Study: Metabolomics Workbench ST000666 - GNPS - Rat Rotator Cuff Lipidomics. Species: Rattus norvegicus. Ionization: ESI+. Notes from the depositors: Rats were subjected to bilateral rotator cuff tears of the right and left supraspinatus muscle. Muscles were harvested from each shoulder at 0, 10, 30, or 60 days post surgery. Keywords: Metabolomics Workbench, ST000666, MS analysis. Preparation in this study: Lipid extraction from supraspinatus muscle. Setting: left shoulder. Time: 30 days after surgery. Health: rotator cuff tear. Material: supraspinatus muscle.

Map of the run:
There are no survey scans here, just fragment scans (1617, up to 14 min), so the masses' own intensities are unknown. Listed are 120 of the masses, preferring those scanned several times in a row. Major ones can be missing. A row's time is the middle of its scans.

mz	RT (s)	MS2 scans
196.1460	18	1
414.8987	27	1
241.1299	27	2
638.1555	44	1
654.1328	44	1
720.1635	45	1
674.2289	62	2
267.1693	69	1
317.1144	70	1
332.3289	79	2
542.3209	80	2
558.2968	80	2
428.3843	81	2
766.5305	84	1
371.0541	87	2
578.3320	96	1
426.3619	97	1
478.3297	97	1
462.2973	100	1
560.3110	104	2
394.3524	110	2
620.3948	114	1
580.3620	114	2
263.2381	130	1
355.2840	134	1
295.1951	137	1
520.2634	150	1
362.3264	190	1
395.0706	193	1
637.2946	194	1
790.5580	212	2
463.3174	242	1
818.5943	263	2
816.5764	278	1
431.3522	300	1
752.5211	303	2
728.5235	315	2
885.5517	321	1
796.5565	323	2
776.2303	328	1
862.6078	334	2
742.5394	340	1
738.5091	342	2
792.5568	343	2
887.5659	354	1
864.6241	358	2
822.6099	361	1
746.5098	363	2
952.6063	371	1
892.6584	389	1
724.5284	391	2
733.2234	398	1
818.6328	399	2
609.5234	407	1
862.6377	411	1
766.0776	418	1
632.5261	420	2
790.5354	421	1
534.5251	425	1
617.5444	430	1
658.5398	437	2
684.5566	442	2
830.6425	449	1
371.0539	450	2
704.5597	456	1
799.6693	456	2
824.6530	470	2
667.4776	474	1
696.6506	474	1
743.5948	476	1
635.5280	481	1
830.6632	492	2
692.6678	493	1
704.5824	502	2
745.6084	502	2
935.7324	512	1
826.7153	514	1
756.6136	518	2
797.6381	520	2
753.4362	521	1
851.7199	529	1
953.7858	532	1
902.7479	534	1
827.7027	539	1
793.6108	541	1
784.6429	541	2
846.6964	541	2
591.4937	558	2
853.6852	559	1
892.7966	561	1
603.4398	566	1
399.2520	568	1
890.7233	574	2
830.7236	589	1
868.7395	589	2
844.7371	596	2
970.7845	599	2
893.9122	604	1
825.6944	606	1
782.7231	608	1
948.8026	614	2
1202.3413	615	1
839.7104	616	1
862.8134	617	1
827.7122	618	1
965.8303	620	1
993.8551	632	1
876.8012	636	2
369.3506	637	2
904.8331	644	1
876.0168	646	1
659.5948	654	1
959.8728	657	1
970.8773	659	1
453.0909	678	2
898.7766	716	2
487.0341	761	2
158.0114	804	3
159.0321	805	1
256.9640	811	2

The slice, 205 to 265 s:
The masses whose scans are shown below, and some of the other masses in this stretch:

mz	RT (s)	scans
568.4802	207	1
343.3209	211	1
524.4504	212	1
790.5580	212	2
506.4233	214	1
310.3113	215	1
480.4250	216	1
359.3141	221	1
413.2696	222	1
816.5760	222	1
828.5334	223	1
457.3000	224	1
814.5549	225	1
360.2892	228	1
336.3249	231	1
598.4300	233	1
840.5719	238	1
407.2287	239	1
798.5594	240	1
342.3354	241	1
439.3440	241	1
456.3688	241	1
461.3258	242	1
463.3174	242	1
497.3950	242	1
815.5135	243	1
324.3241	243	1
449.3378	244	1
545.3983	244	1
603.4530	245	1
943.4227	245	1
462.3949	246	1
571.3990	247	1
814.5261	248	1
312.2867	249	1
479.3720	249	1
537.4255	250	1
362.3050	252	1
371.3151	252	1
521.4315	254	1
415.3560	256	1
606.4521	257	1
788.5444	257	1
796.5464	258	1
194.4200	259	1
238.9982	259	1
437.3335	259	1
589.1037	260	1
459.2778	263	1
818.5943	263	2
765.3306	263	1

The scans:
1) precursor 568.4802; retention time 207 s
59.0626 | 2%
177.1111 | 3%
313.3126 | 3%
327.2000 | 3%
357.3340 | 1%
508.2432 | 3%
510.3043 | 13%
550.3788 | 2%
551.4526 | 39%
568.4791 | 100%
[M+NH4]+ of C30H62O8; a weak lead is CCCCCCCCCCCCCCCCOCCOCCOCCOCCOCCOCCOCCO or something close to it. A better scan would help confirm this.
Fragment ions: m/z 327.2000 C14H31O8+; m/z 551.4526 C30H63O8+; m/z 568.4791 C30H66NO8+ (precursor)

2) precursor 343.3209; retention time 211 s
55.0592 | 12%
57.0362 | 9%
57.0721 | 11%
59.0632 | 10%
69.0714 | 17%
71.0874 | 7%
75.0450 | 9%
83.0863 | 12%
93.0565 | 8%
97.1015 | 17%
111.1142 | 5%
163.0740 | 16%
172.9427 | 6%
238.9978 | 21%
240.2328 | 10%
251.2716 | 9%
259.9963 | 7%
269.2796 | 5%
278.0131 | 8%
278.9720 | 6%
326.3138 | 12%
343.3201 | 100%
Ion formula C21H43O3+; adduct and structure open.

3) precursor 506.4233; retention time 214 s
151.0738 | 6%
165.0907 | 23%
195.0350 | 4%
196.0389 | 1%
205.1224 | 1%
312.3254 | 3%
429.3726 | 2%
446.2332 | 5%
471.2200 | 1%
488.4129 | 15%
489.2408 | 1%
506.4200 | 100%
Tentative composition C31H56NO4+.
Fragment ions: m/z 165.0907 C10H13O2+; m/z 312.3254 C20H42NO+; m/z 429.3726 C29H49O2+; m/z 488.4129 C31H54NO3+; m/z 506.4200 C31H56NO4+ (precursor)

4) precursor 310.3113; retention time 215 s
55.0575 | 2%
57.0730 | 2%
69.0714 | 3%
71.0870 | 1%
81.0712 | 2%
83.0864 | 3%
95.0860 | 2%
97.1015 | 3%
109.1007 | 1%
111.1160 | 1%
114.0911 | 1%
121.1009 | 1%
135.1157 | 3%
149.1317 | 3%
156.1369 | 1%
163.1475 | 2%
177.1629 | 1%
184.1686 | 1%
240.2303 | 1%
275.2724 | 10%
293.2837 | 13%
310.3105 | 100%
Ion formula C20H40NO+; adduct and structure open.
Fragment ions: m/z 83.0864 C6H11+; m/z 95.0860 C7H11+; m/z 97.1015 C7H13+; m/z 109.1007 C8H13+; m/z 111.1160 C8H15+; m/z 114.0911 C6H12NO+; m/z 121.1009 C9H13+; m/z 149.1317 C11H17+; m/z 163.1475 C12H19+; m/z 184.1686 C11H22NO+; m/z 275.2724 C20H35+; m/z 293.2837 C20H37O+; m/z 310.3105 C20H40NO+ (precursor)

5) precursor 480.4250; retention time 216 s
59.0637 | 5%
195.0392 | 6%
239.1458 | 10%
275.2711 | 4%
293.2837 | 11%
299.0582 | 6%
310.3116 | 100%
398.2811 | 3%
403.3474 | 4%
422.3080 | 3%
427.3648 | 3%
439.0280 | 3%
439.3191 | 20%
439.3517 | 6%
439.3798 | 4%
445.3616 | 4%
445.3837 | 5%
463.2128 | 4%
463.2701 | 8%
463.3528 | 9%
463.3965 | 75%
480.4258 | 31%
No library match. Tentative formulas, best first: C30H58NOS+, score 0.09.

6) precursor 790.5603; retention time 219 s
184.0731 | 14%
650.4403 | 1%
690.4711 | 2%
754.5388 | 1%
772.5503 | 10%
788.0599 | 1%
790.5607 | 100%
Tentative composition C42H81NO10P+. Likely class: Glycerophospholipids.
Fragment ions: m/z 184.0731 C5H15NO4P+; m/z 650.4403 C33H65NO9P+; m/z 690.4711 C36H69NO9P+; m/z 754.5388 C42H77NO8P+; m/z 772.5503 C42H79NO9P+; m/z 790.5607 C42H81NO10P+ (precursor)

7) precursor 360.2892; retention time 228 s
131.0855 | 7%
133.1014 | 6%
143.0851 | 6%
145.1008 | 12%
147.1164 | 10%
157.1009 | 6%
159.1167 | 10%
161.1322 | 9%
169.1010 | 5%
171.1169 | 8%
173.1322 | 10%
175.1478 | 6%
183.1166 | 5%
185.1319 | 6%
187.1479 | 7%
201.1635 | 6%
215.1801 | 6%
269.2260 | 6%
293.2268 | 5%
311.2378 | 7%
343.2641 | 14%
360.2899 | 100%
Ion formula C23H38NO2+; adduct and structure open.
Fragment ions: m/z 131.0855 C10H11+; m/z 133.1014 C10H13+; m/z 143.0851 C11H11+; m/z 145.1008 C11H13+; m/z 147.1164 C11H15+; m/z 157.1009 C12H13+; m/z 159.1167 C12H15+; m/z 161.1322 C12H17+; m/z 169.1010 C13H13+; m/z 171.1169 C13H15+; m/z 173.1322 C13H17+; m/z 175.1478 C13H19+; m/z 183.1166 C14H15+; m/z 185.1319 C14H17+; m/z 187.1479 C14H19+; m/z 201.1635 C15H21+; m/z 215.1801 C16H23+; m/z 269.2260 C20H29+; m/z 293.2268 C22H29+; m/z 311.2378 C22H31O+; m/z 343.2641 C23H35O2+; m/z 360.2899 C23H38NO2+ (precursor)

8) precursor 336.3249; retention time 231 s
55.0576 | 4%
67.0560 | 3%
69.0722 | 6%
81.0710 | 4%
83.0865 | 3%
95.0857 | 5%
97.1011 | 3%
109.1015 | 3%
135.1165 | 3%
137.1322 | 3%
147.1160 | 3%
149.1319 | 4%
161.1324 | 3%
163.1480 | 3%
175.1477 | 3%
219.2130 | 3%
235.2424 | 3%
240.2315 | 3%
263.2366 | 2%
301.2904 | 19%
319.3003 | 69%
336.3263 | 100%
Ion formula C22H42NO+; adduct and structure open.
Fragment ions: m/z 83.0865 C6H11+; m/z 95.0857 C7H11+; m/z 137.1322 C10H17+; m/z 147.1160 C11H15+; m/z 149.1319 C11H17+; m/z 161.1324 C12H17+; m/z 175.1477 C13H19+; m/z 235.2424 C17H31+; m/z 301.2904 C22H37+; m/z 319.3003 C22H39O+; m/z 336.3263 C22H42NO+ (precursor)

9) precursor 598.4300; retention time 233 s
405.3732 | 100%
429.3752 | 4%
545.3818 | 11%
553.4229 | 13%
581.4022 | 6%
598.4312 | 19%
Ion C33H60NO8+, likely [M+NH4]+ of C33H56O8; structure open.
Fragment ions: m/z 405.3732 C27H49O2+; m/z 429.3752 C29H49O2+; m/z 545.3818 C33H53O6+; m/z 581.4022 C33H57O8+; m/z 598.4312 C33H60NO8+ (precursor)
Chance of each structure for C33H56O8 [M+NH4]+: CCCCCCCCCCCCCCCCCCCCCc1cc(O)cc(OC2OC(C(=O)O)C(O)C(O)C2O)c1 (in silico) (0.21); something else (0.79)

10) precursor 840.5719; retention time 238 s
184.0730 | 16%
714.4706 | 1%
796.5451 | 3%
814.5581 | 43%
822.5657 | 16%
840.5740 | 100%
Tentatively the lipid PC 38:5;O2 (C46H82NO10P, [M+H]+). A better scan would help confirm this.
Fragment ions: m/z 184.0730 C5H15NO4P+; m/z 796.5451 C44H79NO9P+; m/z 814.5581 C44H81NO10P+; m/z 822.5657 C46H81NO9P+; m/z 840.5740 C46H83NO10P+ (precursor)

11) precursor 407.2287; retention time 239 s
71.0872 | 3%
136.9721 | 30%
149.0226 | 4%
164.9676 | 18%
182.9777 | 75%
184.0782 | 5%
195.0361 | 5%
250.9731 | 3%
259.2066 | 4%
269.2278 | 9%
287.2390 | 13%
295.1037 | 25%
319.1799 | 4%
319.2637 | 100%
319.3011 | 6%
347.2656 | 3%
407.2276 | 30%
Tentative composition C20H39O4S2+. Likely class: Carboxylic acids and derivatives.
Fragment ions: m/z 136.9721 C3H5O2S2+; m/z 164.9676 C4H5O3S2+; m/z 182.9777 C4H7O4S2+; m/z 287.2390 C17H35OS+; m/z 295.1037 C12H23O4S2+; m/z 407.2276 C20H39O4S2+ (precursor)
Chance of each structure for C20H38O4S2 [M+H]+: CCCCC(CC)COC(=O)CSSCC(=O)OCC(CC)CCCC (0.40); something else (0.60)

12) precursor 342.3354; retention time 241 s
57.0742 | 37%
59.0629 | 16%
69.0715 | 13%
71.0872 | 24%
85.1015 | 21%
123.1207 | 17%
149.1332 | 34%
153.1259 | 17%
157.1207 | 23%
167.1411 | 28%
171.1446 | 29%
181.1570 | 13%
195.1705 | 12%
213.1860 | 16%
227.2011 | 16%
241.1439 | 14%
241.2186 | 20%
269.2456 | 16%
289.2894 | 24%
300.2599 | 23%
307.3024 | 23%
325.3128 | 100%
Ion formula C21H44NO2+; adduct and structure open. A better scan would help confirm this.

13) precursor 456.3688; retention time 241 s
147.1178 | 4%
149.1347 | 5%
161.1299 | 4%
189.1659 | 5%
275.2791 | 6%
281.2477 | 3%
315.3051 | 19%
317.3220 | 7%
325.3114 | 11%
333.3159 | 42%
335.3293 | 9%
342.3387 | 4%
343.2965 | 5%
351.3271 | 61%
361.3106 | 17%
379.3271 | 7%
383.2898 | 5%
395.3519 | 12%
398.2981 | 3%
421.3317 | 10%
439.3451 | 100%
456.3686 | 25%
Ion C26H50NO5+, likely [M+NH4]+ of C26H46O5; structure open.
Fragment ions: m/z 315.3051 C23H39+; m/z 317.3220 C23H41+; m/z 325.3114 C21H41O2+; m/z 333.3159 C23H41O+; m/z 335.3293 C23H43O+; m/z 342.3387 C21H44NO2+; m/z 351.3271 C23H43O2+; m/z 361.3106 C24H41O2+; m/z 395.3519 C25H47O3+; m/z 421.3317 C26H45O4+; m/z 456.3686 C26H50NO5+ (precursor)
Chance of each structure for C26H46O5 [M+NH4]+: CCCCCCCCCCCCCCCCCC=C1CC(CO)(COC(C)=O)OC1=O (0.46); something else (0.54)

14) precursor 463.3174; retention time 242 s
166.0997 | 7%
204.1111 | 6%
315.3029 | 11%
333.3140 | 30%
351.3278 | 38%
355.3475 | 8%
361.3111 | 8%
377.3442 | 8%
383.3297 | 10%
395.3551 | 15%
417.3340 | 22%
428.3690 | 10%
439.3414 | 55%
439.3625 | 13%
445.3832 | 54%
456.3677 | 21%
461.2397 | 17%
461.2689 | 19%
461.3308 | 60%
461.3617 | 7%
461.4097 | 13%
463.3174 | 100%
Tentative composition C29H44NaO3+. Another ion of the same compound would help confirm this. Some main peaks are unassigned, so the spectrum may be mixed.

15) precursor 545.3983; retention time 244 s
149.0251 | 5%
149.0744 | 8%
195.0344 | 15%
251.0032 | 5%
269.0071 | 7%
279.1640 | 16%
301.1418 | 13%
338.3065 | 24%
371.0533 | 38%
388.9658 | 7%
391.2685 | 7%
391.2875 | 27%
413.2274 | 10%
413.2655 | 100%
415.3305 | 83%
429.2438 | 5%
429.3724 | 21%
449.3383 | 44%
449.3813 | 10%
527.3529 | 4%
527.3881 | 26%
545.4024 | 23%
Tentative composition C29H57N2O5S+. A better scan would help confirm this.
Fragment ions: m/z 149.0744 C5H13N2OS+; m/z 195.0344 C9H9NO2S+•; m/z 279.1640 C13H27O4S+; m/z 338.3065 C21H40NO2+; m/z 391.2875 C21H43O4S+; m/z 415.3305 C26H43N2O2+; m/z 527.3881 C29H55N2O4S+; m/z 545.4024 C29H57N2O5S+ (precursor)

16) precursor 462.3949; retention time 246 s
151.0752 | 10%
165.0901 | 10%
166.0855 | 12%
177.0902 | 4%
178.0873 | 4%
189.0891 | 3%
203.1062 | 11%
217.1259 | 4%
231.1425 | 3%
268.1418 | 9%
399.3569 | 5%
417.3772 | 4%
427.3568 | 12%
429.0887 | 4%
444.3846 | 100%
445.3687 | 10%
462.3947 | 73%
Tentative composition C29H52NO3+.
Fragment ions: m/z 151.0752 C9H11O2+; m/z 165.0901 C10H13O2+; m/z 166.0855 C9H12NO2+; m/z 203.1062 C13H15O2+; m/z 427.3568 C29H47O2+; m/z 444.3846 C29H50NO2+; m/z 445.3687 C29H49O3+; m/z 462.3947 C29H52NO3+ (precursor)

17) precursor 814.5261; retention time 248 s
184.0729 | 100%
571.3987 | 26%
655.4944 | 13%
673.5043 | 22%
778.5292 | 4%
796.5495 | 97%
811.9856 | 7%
Tentative composition C43H77NO11P+.
Fragment ions: m/z 184.0729 C5H15NO4P+; m/z 673.5043 C41H69O7+

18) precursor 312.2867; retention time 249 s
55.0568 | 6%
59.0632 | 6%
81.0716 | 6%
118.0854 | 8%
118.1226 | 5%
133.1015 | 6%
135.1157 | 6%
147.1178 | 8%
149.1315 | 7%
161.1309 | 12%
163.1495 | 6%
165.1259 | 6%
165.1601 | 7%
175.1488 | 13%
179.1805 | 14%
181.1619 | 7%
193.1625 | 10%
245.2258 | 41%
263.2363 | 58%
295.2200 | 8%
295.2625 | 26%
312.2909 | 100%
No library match. No formula scored well. Low-mass fragments fit 118.1226 C6H16NO+.

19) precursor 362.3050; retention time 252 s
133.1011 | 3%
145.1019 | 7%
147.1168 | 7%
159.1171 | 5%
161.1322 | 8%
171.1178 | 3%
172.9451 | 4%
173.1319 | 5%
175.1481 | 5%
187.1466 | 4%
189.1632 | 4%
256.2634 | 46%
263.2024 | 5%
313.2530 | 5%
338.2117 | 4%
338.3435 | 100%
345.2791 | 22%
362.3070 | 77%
Ion formula C23H40NO2+; adduct and structure open. A better scan would help confirm this.

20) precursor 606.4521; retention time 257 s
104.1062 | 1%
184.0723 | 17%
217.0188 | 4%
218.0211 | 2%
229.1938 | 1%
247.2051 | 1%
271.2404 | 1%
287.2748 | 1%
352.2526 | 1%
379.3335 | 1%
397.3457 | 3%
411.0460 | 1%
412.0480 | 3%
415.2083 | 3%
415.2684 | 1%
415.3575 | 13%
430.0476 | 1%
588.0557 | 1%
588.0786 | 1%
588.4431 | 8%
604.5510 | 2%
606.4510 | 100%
[M+H]+ of LPC 24:1, C32H64NO7P (rule-based lipid annotation).
Fragment ions: m/z 104.1062 C5H14NO+; m/z 184.0723 C5H15NO4P+; m/z 287.2748 C21H35+; m/z 379.3335 C21H48O3P+; m/z 606.4510 C32H65NO7P+ (precursor)

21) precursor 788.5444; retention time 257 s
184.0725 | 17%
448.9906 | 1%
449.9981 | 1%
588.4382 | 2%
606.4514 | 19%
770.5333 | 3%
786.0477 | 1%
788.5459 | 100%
Tentatively the lipid PC 34:3;O2 (C42H78NO10P, [M+H]+).
Fragment ions: m/z 184.0725 C5H15NO4P+; m/z 588.4382 C32H63NO6P+; m/z 770.5333 C42H77NO9P+; m/z 788.5459 C42H79NO10P+ (precursor)

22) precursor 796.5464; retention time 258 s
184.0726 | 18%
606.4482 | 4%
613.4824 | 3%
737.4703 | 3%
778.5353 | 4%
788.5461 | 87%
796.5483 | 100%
Tentative composition C44H79NO9P+.

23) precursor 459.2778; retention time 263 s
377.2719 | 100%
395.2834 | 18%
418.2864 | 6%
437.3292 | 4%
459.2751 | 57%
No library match. Tentative formulas, best first: C24H43O6S+, score 0.52. Top candidate: [M+H]+ of C24H42O6S.

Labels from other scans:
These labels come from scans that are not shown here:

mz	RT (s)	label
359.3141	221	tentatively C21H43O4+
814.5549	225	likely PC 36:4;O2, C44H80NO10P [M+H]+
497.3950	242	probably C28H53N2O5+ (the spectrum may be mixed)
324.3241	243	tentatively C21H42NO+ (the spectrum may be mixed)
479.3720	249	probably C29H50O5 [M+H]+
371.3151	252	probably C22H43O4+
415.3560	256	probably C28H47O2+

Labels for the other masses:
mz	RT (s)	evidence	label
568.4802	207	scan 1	tentatively CCCCCCCCCCCCCCCCOCCOCCOCCOCCOCCOCCOCCO or an isomer, C30H62O8 [M+NH4]+, usually a lab contaminant
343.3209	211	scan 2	probably C21H43O3+
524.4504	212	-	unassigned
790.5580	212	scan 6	tentatively C42H81NO10P+
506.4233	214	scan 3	tentatively C31H56NO4+
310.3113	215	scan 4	C20H40NO+
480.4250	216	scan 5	unassigned
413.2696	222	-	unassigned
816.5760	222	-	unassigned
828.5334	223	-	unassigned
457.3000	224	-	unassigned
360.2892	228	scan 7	C23H38NO2+
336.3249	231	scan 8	C22H42NO+
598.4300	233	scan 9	probably C33H56O8 [M+NH4]+
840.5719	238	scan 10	tentatively PC 38:5;O2, C46H82NO10P [M+H]+
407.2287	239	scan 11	tentatively C20H39O4S2+
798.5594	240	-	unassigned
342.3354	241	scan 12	probably C21H44NO2+
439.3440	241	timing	probably [M+H]+ of the molecule that gives 456.3688 (C26H46O5)
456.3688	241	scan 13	probably C26H46O5 [M+NH4]+
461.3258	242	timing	probably [M+Na]+ of the molecule that gives 456.3688 (C26H46O5)
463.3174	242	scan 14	tentatively C29H44NaO3+ (the spectrum may be mixed)
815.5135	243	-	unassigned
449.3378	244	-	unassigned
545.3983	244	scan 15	tentatively C29H57N2O5S+
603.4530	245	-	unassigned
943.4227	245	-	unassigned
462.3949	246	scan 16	tentatively C29H52NO3+
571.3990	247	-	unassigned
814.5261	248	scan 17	tentatively C43H77NO11P+
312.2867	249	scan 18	unassigned
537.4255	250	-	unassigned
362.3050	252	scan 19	probably C23H40NO2+
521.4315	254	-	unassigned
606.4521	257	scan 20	LPC 24:1, C32H64NO7P [M+H]+
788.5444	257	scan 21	tentatively PC 34:3;O2, C42H78NO10P [M+H]+
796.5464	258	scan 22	tentatively C44H79NO9P+
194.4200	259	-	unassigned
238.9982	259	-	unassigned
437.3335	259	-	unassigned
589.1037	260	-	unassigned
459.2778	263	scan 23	unassigned
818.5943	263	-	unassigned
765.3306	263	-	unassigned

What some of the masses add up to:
- At 241 s, 3 masses probably come from one molecule, C26H46O5: 456.3688 [M+NH4]+, 439.3440 [M+H]+ and 461.3258 [M+Na]+.